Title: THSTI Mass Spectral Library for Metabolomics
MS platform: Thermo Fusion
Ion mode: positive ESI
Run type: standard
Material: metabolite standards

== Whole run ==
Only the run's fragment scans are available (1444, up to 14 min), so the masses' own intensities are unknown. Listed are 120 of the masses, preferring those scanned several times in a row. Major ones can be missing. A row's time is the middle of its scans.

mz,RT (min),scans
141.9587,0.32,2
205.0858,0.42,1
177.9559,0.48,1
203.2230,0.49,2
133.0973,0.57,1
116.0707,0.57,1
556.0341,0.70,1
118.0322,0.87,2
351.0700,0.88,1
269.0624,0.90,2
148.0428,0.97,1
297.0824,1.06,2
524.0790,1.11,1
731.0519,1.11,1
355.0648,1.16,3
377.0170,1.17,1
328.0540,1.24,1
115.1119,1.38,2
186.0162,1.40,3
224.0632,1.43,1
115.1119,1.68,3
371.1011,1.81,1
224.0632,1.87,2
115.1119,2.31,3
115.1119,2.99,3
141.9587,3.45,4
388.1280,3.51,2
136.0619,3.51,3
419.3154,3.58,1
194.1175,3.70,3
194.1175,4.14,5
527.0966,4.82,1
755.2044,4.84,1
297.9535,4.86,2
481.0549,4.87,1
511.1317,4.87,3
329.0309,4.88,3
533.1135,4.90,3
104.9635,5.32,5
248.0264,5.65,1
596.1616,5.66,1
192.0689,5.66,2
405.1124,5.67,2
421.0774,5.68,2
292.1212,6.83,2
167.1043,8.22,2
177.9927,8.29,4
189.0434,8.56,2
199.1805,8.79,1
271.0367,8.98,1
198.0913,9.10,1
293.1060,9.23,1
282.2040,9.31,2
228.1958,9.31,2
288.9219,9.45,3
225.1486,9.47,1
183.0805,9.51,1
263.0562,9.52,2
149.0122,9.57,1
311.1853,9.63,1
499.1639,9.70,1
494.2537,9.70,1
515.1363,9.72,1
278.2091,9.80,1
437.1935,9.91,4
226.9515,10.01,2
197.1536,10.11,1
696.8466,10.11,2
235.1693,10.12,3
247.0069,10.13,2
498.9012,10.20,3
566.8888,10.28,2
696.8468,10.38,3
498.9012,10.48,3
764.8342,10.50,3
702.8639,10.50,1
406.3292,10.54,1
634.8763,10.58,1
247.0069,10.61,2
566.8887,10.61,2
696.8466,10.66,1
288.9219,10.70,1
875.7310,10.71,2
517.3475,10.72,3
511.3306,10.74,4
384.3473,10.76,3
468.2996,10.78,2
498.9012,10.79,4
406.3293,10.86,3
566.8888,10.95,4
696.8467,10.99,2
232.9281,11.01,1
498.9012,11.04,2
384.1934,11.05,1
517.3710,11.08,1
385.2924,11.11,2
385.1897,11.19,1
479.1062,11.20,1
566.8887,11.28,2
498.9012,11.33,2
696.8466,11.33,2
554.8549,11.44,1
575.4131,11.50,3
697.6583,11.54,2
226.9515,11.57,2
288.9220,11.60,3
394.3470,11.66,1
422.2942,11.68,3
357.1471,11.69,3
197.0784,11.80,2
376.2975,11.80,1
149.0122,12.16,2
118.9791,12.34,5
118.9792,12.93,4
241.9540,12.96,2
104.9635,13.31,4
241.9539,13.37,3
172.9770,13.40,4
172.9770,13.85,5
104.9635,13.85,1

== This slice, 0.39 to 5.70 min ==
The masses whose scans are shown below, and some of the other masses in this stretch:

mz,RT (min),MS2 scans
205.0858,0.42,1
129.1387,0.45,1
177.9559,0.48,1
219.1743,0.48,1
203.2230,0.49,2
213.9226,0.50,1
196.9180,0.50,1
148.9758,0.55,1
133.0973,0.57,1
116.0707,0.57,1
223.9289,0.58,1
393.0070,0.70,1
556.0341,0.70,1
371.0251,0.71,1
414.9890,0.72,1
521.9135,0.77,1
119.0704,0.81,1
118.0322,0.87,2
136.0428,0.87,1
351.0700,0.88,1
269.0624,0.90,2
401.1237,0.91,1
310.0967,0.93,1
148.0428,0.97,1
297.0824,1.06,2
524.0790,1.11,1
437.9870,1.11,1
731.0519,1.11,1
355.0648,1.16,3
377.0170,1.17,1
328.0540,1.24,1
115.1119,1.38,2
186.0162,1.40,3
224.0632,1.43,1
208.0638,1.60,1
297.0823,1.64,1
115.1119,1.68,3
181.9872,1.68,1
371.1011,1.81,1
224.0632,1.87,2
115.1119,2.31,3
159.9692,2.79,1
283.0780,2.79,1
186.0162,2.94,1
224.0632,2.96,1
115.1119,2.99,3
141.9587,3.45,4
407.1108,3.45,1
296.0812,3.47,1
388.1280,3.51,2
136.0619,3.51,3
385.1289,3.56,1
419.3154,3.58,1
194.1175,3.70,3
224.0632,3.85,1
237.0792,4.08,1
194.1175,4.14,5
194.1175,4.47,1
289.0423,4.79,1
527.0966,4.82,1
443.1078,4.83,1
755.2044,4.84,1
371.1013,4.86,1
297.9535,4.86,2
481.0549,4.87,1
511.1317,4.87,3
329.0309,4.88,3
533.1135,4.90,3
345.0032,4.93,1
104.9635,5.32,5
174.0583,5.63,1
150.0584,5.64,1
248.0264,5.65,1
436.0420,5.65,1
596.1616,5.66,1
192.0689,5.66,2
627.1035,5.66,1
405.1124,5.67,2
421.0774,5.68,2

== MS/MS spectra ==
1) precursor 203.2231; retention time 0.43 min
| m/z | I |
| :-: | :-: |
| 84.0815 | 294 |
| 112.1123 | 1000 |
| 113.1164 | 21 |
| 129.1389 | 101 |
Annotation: [M+H]+ of C10H26N4, probably Spermine, NCCCNCCCCNCCCN. Some main peaks are unassigned, so the spectrum may be mixed.

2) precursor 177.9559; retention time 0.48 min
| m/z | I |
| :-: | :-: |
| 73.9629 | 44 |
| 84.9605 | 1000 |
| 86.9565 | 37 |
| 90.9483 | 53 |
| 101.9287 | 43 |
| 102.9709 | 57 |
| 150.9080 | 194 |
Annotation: Likely iron adduct ion: FeC3H6O5+. Estimated probability 0.78.

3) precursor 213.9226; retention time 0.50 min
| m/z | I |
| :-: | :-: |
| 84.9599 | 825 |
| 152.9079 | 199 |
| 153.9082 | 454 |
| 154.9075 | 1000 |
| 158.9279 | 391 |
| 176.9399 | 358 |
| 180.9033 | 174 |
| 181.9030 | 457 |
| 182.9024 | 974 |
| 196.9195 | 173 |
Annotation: Likely inorganic or metal-containing ion. Estimated probability 0.65.

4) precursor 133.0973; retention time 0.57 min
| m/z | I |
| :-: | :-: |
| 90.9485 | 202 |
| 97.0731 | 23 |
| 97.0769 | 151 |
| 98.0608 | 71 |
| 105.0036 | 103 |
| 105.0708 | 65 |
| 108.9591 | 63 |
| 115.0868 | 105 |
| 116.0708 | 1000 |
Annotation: [M+H]+ of C5H12N2O2, probably Ornithine, NCCCC(N)C(=O)O. Estimated probability 0.71.
Annotated peaks: m/z 97.0769 C5H9N2+ (loss of 2 H2O); m/z 98.0608 C5H8NO+ (loss of H2O + NH3); m/z 115.0868 C5H11N2O+ (loss of H2O); m/z 116.0708 C5H10NO2+ (loss of NH3)
Possible structures for C5H12N2O2 [M+H]+ (probability): Ornithine, NCCCC(N)C(=O)O 0.71; not listed 0.29

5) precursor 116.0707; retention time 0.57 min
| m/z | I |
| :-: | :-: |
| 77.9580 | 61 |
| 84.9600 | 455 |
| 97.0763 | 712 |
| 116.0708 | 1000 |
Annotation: Comes out with scan 4, and the two masses fit one molecule, C5H12N2O2, as [M+H]+ there and [M+H-NH3]+ here. That would make the ion C5H10NO2+.

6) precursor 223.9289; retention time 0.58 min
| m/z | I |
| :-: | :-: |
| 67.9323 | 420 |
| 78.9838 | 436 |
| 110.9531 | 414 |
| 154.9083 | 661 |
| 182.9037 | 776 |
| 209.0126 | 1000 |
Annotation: Likely inorganic or metal-containing ion. Estimated probability 0.65.

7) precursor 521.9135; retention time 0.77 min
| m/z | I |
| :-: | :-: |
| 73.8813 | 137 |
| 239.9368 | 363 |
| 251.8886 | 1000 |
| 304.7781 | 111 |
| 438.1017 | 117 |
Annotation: Likely inorganic or metal-containing ion. Estimated probability 0.65.

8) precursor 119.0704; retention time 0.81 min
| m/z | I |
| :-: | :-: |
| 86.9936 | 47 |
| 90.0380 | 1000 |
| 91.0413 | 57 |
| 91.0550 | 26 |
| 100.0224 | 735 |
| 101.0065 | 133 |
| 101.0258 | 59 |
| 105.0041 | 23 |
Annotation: Ion C5H11O3+, likely [M+H]+ of C5H10O3; structure open. Some main peaks are unassigned, so the spectrum may be mixed.

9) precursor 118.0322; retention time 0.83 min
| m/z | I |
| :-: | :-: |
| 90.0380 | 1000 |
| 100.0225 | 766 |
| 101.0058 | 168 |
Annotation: Ion C4H8NOS+, likely [M+H]+ of C4H7NOS; structure open. Estimated probability 1.00.
Annotated peaks: m/z 90.0380 C3H8NS+ (loss of CO); m/z 100.0225 C4H6NS+ (loss of H2O); m/z 101.0058 C4H5OS+ (loss of NH3)
Possible structures (probability): homocysteine thiolactone, NC1CCSC1=O as [M+H]+ 0.34; Homocysteine, NC(CCS)C(=O)O as [M+H-H2O]+ 0.05; 2-aminothiolan-3-one, NC1SCCC1=O as [M+H]+ 0.05; not listed 0.56

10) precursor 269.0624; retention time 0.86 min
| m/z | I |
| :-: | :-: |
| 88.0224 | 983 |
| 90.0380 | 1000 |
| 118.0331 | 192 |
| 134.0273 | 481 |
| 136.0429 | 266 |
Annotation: [M+H]+ of C8H16N2O4S2, probably Homocystine, NC(CCSSCCC(N)C(=O)O)C(=O)O. Estimated probability 0.84.
Annotated peaks: m/z 88.0224 C3H6NS+; m/z 90.0380 C3H8NS+; m/z 118.0331 C4H8NOS+; m/z 134.0273 C4H8NO2S+; m/z 136.0429 C4H10NO2S+
Possible structures for C8H16N2O4S2 [M+H]+ (probability): Homocystine, NC(CCSSCCC(N)C(=O)O)C(=O)O 0.84; not listed 0.16

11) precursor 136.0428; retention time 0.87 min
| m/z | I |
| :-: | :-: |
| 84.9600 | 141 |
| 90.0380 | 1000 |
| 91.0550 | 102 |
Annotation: Ion C4H10NO2S+, likely [M+H]+ of C4H9NO2S; structure open. Estimated probability 1.00.
Annotated peaks: m/z 90.0380 C3H8NS+ (loss of CH2O2)
Possible structures for C4H9NO2S [M+H]+ (probability): Homocysteine, NC(CCS)C(=O)O 0.34; not listed 0.66

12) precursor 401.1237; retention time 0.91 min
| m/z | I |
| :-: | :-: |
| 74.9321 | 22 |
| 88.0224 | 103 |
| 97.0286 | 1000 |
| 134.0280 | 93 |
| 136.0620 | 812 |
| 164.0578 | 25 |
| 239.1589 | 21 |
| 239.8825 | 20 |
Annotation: Tentatively Nc1ncnc2c1ncn2C1OC(CS(=O)CCC(N)C(=O)O)C(O)C1O (C14H20N6O6S, [M+H]+). Estimated probability 0.63. Likely class: 5'-deoxyribonucleosides.
Annotated peaks: m/z 88.0224 C3H6NS+; m/z 97.0286 C5H5O2+; m/z 134.0280 C4H8NO2S+; m/z 136.0620 C5H6N5+
Possible structures for C14H20N6O6S [M+H]+ (probability): Nc1ncnc2c1ncn2C1OC(CS(=O)CCC(N)C(=O)O)C(O)C1O 0.63; not listed 0.37

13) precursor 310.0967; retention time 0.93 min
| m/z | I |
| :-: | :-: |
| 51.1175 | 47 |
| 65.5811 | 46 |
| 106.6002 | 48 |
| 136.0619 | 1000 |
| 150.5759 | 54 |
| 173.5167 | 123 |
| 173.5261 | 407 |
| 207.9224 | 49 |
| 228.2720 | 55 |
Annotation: Best ion formula, uncertain: C12H16N5O3S+. Estimated probability 0.71.
Annotated peaks: m/z 136.0619 C5H6N5+

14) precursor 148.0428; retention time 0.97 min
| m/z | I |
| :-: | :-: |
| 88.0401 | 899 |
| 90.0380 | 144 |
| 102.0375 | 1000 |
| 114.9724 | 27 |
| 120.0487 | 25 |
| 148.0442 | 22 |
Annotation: Composition C5H10NO2S+; not identified further. Estimated probability 1.00.
Annotated peaks: m/z 88.0401 C3H6NO2+ (loss of C2H4S); m/z 90.0380 C3H8NS+ (loss of C2H2O2); m/z 102.0375 C4H8NS+ (loss of CH2O2); m/z 148.0442 C5H10NO2S+ (precursor)
Possible structures for C5H9NO2S [M+H]+ (probability): 1,3-thiazinane-4-carboxylic acid, O=C(O)C1CCSCN1 0.09; O=C1SCCC1NCO (in silico) 0.03; thiomorpholine-3-carboxylic acid, O=C(O)C1CSCCN1 0.03; not listed 0.85

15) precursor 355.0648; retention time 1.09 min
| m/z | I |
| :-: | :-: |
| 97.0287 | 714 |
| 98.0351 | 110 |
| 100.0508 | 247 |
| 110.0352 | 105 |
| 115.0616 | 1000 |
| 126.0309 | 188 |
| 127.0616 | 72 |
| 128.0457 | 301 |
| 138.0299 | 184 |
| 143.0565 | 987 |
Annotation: Ion C9H16N4O9P+, likely [M+H]+ of C9H15N4O9P; structure open. Estimated probability 0.99.
Annotated peaks: m/z 97.0287 C5H5O2+; m/z 98.0351 C3H4N3O+; m/z 100.0508 C3H6N3O+; m/z 110.0352 C4H4N3O+; m/z 126.0309 C2H9NO3P+; m/z 127.0616 C4H7N4O+; m/z 128.0457 C4H6N3O2+; m/z 138.0299 C5H4N3O2+; m/z 143.0565 C4H7N4O2+
Possible structures for C9H15N4O9P [M+H]+ (probability): Nc1c(NC2OC(COP(=O)(O)O)C(O)C2O)[nH]c(=O)[nH]c1=O 0.10; Nc1cn(NC2OC(COP(=O)(O)O)C(O)C2O)c(=O)[nH]c1=O 0.03; not listed 0.87

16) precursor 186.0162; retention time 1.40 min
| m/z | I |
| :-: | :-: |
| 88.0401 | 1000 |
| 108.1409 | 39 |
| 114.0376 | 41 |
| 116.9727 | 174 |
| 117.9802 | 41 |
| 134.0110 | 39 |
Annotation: Ion C3H9NO6P+, likely [M+H]+ of C3H8NO6P; structure open. Estimated probability 0.88.
Annotated peaks: m/z 88.0401 C3H6NO2+ (loss of H3PO4)

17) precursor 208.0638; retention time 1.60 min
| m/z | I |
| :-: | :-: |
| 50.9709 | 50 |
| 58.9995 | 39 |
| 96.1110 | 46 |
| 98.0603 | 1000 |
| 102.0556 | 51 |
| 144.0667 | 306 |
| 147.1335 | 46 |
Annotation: Tentatively N-Acetylmethionine sulfoxide, CC(=O)NC(CCS(C)=O)C(=O)O (C7H13NO4S, [M+H]+). Estimated probability 0.53.
Annotated peaks: m/z 98.0603 C5H8NO+; m/z 102.0556 C4H8NO2+
Possible structures for C7H13NO4S [M+H]+ (probability): N-Acetylmethionine sulfoxide, CC(=O)NC(CCS(C)=O)C(=O)O 0.53; not listed 0.47

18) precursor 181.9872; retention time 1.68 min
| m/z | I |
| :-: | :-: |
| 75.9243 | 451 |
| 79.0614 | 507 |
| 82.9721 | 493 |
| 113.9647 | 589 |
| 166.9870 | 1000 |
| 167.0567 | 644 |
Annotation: Likely inorganic or metal-containing ion. Estimated probability 0.65.

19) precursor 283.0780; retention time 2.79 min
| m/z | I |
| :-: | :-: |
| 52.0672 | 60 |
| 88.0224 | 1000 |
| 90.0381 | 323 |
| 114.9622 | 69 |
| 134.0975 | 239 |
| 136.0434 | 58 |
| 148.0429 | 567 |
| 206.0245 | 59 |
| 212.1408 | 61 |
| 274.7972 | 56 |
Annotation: Ion C9H19N2O4S2+, likely [M+H]+ of C9H18N2O4S2; structure open. Estimated probability 0.77. Likely class: Carboxylic acids and derivatives.
Annotated peaks: m/z 88.0224 C3H6NS+; m/z 90.0381 C3H8NS+; m/z 136.0434 C4H10NO2S+; m/z 148.0429 C5H10NO2S+
Possible structures for C9H18N2O4S2 [M+H]+ (probability): COC(=O)C(N)CCSSCCC(N)C(=O)O (in silico) 0.13; NC(CCCSSCCC(N)C(=O)O)C(=O)O (in silico) 0.03; not listed 0.84

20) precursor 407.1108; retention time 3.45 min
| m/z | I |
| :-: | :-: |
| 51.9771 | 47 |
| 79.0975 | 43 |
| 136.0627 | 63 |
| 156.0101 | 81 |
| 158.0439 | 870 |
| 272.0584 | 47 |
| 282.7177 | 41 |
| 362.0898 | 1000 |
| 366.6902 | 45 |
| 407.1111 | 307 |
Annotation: Level 2: S-adenosylhomocysteine | C14H20N6O5S | [M+Na]+ | Nc1ncnc2c1ncn2C1OC(CSCCC(N)C(=O)O)C(O)C1O.
Annotated peaks: m/z 136.0627 C5H6N5+ protonated adenine; m/z 362.0898 C13H17N5NaO4S+ (loss of CH3NO); m/z 407.1111 C14H20N6NaO5S+ (precursor)

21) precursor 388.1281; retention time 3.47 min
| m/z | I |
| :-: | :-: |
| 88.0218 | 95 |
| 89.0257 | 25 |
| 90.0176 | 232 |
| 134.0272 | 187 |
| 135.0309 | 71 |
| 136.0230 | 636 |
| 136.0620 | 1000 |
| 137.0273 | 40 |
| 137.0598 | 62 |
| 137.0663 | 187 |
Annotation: By mass alone: 137.0598 C8H9O2+, 136.0620 C5H6N5+. Commonly read as 136.0620 (protonated adenine), though other structures fit. No confident formula. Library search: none.

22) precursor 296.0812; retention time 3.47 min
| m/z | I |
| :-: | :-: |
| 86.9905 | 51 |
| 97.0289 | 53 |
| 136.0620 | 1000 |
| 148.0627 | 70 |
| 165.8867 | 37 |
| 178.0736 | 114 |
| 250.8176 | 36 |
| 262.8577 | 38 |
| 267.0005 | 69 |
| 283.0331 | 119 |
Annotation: By mass alone: 136.0620 C5H6N5+, 97.0289 C5H5O2+. Commonly read as 136.0620 (protonated adenine), though other structures fit. Candidate ion formulas, none certain: C11H14N5O3S+, score 0.31. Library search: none.

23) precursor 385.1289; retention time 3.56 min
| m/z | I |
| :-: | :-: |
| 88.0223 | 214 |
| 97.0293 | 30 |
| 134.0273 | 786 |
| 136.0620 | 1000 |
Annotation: Best structure, with high confidence: S-adenosylhomocysteine, Nc1ncnc2c1ncn2C1OC(CSCCC(N)C(=O)O)C(O)C1O (C14H20N6O5S, [M+H]+). Estimated probability 0.91.
Annotated peaks: m/z 88.0223 C3H6NS+; m/z 134.0273 C4H8NO2S+; m/z 136.0620 C5H6N5+ protonated adenine
Possible structures for C14H20N6O5S [M+H]+ (probability): S-adenosylhomocysteine, Nc1ncnc2c1ncn2C1OC(CSCCC(N)C(=O)O)C(O)C1O 0.91; not listed 0.09

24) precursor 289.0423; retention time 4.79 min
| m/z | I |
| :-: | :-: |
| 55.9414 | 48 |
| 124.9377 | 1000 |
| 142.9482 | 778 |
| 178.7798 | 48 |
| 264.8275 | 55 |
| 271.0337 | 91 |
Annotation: Likely inorganic or metal-containing ion. Estimated probability 0.65.

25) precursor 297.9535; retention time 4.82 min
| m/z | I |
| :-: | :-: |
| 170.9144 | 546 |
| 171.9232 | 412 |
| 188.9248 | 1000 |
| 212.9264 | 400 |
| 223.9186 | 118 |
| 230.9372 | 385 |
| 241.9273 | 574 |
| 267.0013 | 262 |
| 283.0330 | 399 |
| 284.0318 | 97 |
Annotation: Likely inorganic or metal-containing ion. Estimated probability 0.80.

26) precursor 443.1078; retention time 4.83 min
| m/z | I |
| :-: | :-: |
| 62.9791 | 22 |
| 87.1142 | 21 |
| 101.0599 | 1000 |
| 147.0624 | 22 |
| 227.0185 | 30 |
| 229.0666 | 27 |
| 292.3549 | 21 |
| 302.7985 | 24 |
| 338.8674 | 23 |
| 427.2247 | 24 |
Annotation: By mass alone: 101.0599 C5H9O2+. No confident formula. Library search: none.

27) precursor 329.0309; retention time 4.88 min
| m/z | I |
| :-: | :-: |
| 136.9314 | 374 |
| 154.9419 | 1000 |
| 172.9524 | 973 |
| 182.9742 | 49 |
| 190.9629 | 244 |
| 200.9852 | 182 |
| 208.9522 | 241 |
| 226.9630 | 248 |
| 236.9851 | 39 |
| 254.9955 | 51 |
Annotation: Likely inorganic or metal-containing ion. Estimated probability 0.80.

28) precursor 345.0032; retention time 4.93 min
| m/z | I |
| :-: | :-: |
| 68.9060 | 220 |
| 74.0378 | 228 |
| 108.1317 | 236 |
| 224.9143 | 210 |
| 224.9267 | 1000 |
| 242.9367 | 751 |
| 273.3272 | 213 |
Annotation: Likely inorganic or metal-containing ion. Estimated probability 0.65.

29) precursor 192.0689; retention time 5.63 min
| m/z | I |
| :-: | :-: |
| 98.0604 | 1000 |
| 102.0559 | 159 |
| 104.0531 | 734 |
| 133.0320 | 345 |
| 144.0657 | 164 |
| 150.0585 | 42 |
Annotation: [M+H]+ of C7H13NO3S. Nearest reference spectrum N-acetyl-dl-methionine, CSCCC(N=C(C)O)C(=O)O; the fit is partial, so an isomer is as likely. The spectrum does not separate it from CCCC(=O)NC(CS)C(=O)O.
Annotated peaks: m/z 98.0604 C5H8NO+ (loss of C2H6O2S); m/z 102.0559 C4H8NO2+ (loss of C3H6OS); m/z 104.0531 C4H10NS+ (loss of C3H4O3); m/z 133.0320 C5H9O2S+ (loss of C2H5NO); m/z 144.0657 C6H10NO3+ (loss of CH4S); m/z 150.0585 C5H12NO2S+ (loss of C2H2O)

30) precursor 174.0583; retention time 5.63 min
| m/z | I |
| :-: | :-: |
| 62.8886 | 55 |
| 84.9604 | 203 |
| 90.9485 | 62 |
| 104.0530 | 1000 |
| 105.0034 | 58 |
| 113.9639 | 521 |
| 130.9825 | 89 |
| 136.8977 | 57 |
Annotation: Ion C7H12NO2S+, likely [M+H]+ of C7H11NO2S; structure open. Estimated probability 0.74. Likely class: Carboxylic acids and derivatives.
Annotated peaks: m/z 104.0530 C4H10NS+ (loss of C3H2O2)

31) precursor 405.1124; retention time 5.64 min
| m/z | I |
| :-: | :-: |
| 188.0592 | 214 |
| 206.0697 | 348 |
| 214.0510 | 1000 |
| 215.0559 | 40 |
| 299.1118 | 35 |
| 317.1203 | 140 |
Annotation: Elutes with scan 29, and together they fit one molecule, C7H13NO3S, as [M+H]+ there and [2M+Na]+ here. Best structure, with high confidence: N-acetyl-dl-methionine, CSCCC(NC(C)=O)C(=O)O (C7H13NO3S, [2M+Na]+). This ion alone may not settle the call. Estimated probability 0.93.
Annotated peaks: m/z 214.0510 C7H13NNaO3S+; m/z 317.1203 C10H25N2O5S2+ (loss of C4HNaO)

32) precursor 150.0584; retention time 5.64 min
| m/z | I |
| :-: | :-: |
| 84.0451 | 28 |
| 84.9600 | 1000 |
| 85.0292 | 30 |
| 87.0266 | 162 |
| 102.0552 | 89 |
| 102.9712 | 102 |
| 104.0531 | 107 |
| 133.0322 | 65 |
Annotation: Composition C5H12NO2S+; not identified further. Possibly formed in the source. Some main peaks are unassigned, so the spectrum may be mixed.

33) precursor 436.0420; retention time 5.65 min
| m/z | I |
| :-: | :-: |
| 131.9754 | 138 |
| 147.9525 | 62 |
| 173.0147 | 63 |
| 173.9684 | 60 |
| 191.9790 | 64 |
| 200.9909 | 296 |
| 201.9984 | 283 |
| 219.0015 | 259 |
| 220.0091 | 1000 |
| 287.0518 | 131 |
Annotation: Candidate ion formulas, none certain: C21H14N3O4S2+, score 0.54. If right, neutral C21H13N3O4S2, [M+H]+. If C21H14N3O4S2+: assigned product ions: 287.0518 C19H11OS+, 191.9790 C5H6NO3S2+, 173.9684 C5H4NO2S2+, 147.9525 C3H2NO2S2+, 131.9754 C3H2NO3S+. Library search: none.

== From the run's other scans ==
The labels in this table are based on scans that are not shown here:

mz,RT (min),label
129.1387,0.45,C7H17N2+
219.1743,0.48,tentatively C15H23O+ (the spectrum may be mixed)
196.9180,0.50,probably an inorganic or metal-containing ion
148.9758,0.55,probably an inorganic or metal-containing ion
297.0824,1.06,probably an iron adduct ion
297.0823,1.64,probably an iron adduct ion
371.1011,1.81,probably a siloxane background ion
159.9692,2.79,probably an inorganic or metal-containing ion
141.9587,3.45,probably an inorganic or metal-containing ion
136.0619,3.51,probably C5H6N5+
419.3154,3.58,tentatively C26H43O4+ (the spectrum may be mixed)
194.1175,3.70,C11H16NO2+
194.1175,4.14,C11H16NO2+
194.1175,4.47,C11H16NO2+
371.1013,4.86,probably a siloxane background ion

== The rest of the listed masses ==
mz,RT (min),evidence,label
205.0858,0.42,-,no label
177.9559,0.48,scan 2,probably an iron adduct ion
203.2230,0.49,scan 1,"likely Spermine, C10H26N4 [M+H]+ (the spectrum may be mixed)"
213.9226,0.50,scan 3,probably an inorganic or metal-containing ion
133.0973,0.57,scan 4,"likely Ornithine, C5H12N2O2 [M+H]+"
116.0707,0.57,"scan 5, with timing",probably [M+H-NH3]+ of the molecule that gives 133.0973 (likely Ornithine)
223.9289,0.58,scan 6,probably an inorganic or metal-containing ion
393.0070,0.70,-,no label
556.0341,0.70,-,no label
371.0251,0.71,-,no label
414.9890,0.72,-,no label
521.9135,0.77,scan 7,probably an inorganic or metal-containing ion
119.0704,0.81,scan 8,probably C5H10O3 [M+H]+ (the spectrum may be mixed)
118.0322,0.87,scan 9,probably C4H7NOS [M+H]+
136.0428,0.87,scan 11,probably C4H9NO2S [M+H]+
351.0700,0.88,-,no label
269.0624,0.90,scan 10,"likely Homocystine, C8H16N2O4S2 [M+H]+"
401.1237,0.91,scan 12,"tentatively Nc1ncnc2c1ncn2C1OC(CS(=O)CCC(N)C(=O)O)C(O)C1O, C14H20N6O6S [M+H]+"
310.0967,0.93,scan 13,tentatively C12H16N5O3S+
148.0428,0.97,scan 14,C5H10NO2S+
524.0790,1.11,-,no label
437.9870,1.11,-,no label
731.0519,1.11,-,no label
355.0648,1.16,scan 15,probably C9H15N4O9P [M+H]+
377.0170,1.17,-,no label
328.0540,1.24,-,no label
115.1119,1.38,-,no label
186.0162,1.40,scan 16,probably C3H8NO6P [M+H]+
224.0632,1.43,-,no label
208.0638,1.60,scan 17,"tentatively N-Acetylmethionine sulfoxide, C7H13NO4S [M+H]+"
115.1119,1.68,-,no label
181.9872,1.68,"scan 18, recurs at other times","probably an inorganic or metal-containing ion (perhaps background, or a peak's tail)"
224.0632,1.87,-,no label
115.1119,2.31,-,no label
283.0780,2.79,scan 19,probably C9H18N2O4S2 [M+H]+
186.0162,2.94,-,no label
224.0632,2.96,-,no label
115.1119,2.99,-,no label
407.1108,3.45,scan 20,"putatively S-adenosylhomocysteine, C14H20N6O5S [M+Na]+"
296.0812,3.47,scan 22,no label
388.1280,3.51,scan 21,no label
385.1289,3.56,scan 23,"S-adenosylhomocysteine, C14H20N6O5S [M+H]+"
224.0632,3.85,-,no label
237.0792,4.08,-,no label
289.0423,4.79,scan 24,probably an inorganic or metal-containing ion
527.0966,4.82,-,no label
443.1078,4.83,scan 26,no label
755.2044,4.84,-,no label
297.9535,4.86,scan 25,probably an inorganic or metal-containing ion
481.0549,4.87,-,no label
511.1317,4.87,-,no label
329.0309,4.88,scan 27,probably an inorganic or metal-containing ion
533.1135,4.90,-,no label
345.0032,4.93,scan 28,probably an inorganic or metal-containing ion
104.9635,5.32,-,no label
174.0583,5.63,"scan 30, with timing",probably [M+H-H2O]+ of the molecule that gives 405.1124 (likely N-acetyl-dl-methionine)
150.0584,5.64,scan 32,probably C5H12NO2S+ (the spectrum may be mixed)
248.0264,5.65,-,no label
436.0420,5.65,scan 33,no label
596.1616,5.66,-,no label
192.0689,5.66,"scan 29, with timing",probably [M+H]+ of the molecule that gives 405.1124 (likely N-acetyl-dl-methionine)
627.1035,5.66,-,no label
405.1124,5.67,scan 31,"likely N-acetyl-dl-methionine, C7H13NO3S [2M+Na]+"
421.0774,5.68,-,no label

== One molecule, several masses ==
- At 0.57 min, 2 masses probably come from one molecule, likely Ornithine (C5H12N2O2): 133.0973 [M+H]+ and 116.0707 [M+H-NH3]+.
- At 5.67 min, 3 masses probably come from one molecule, likely N-acetyl-dl-methionine (C7H13NO3S): 405.1124 [2M+Na]+, 192.0689 [M+H]+ and 174.0583 [M+H-H2O]+.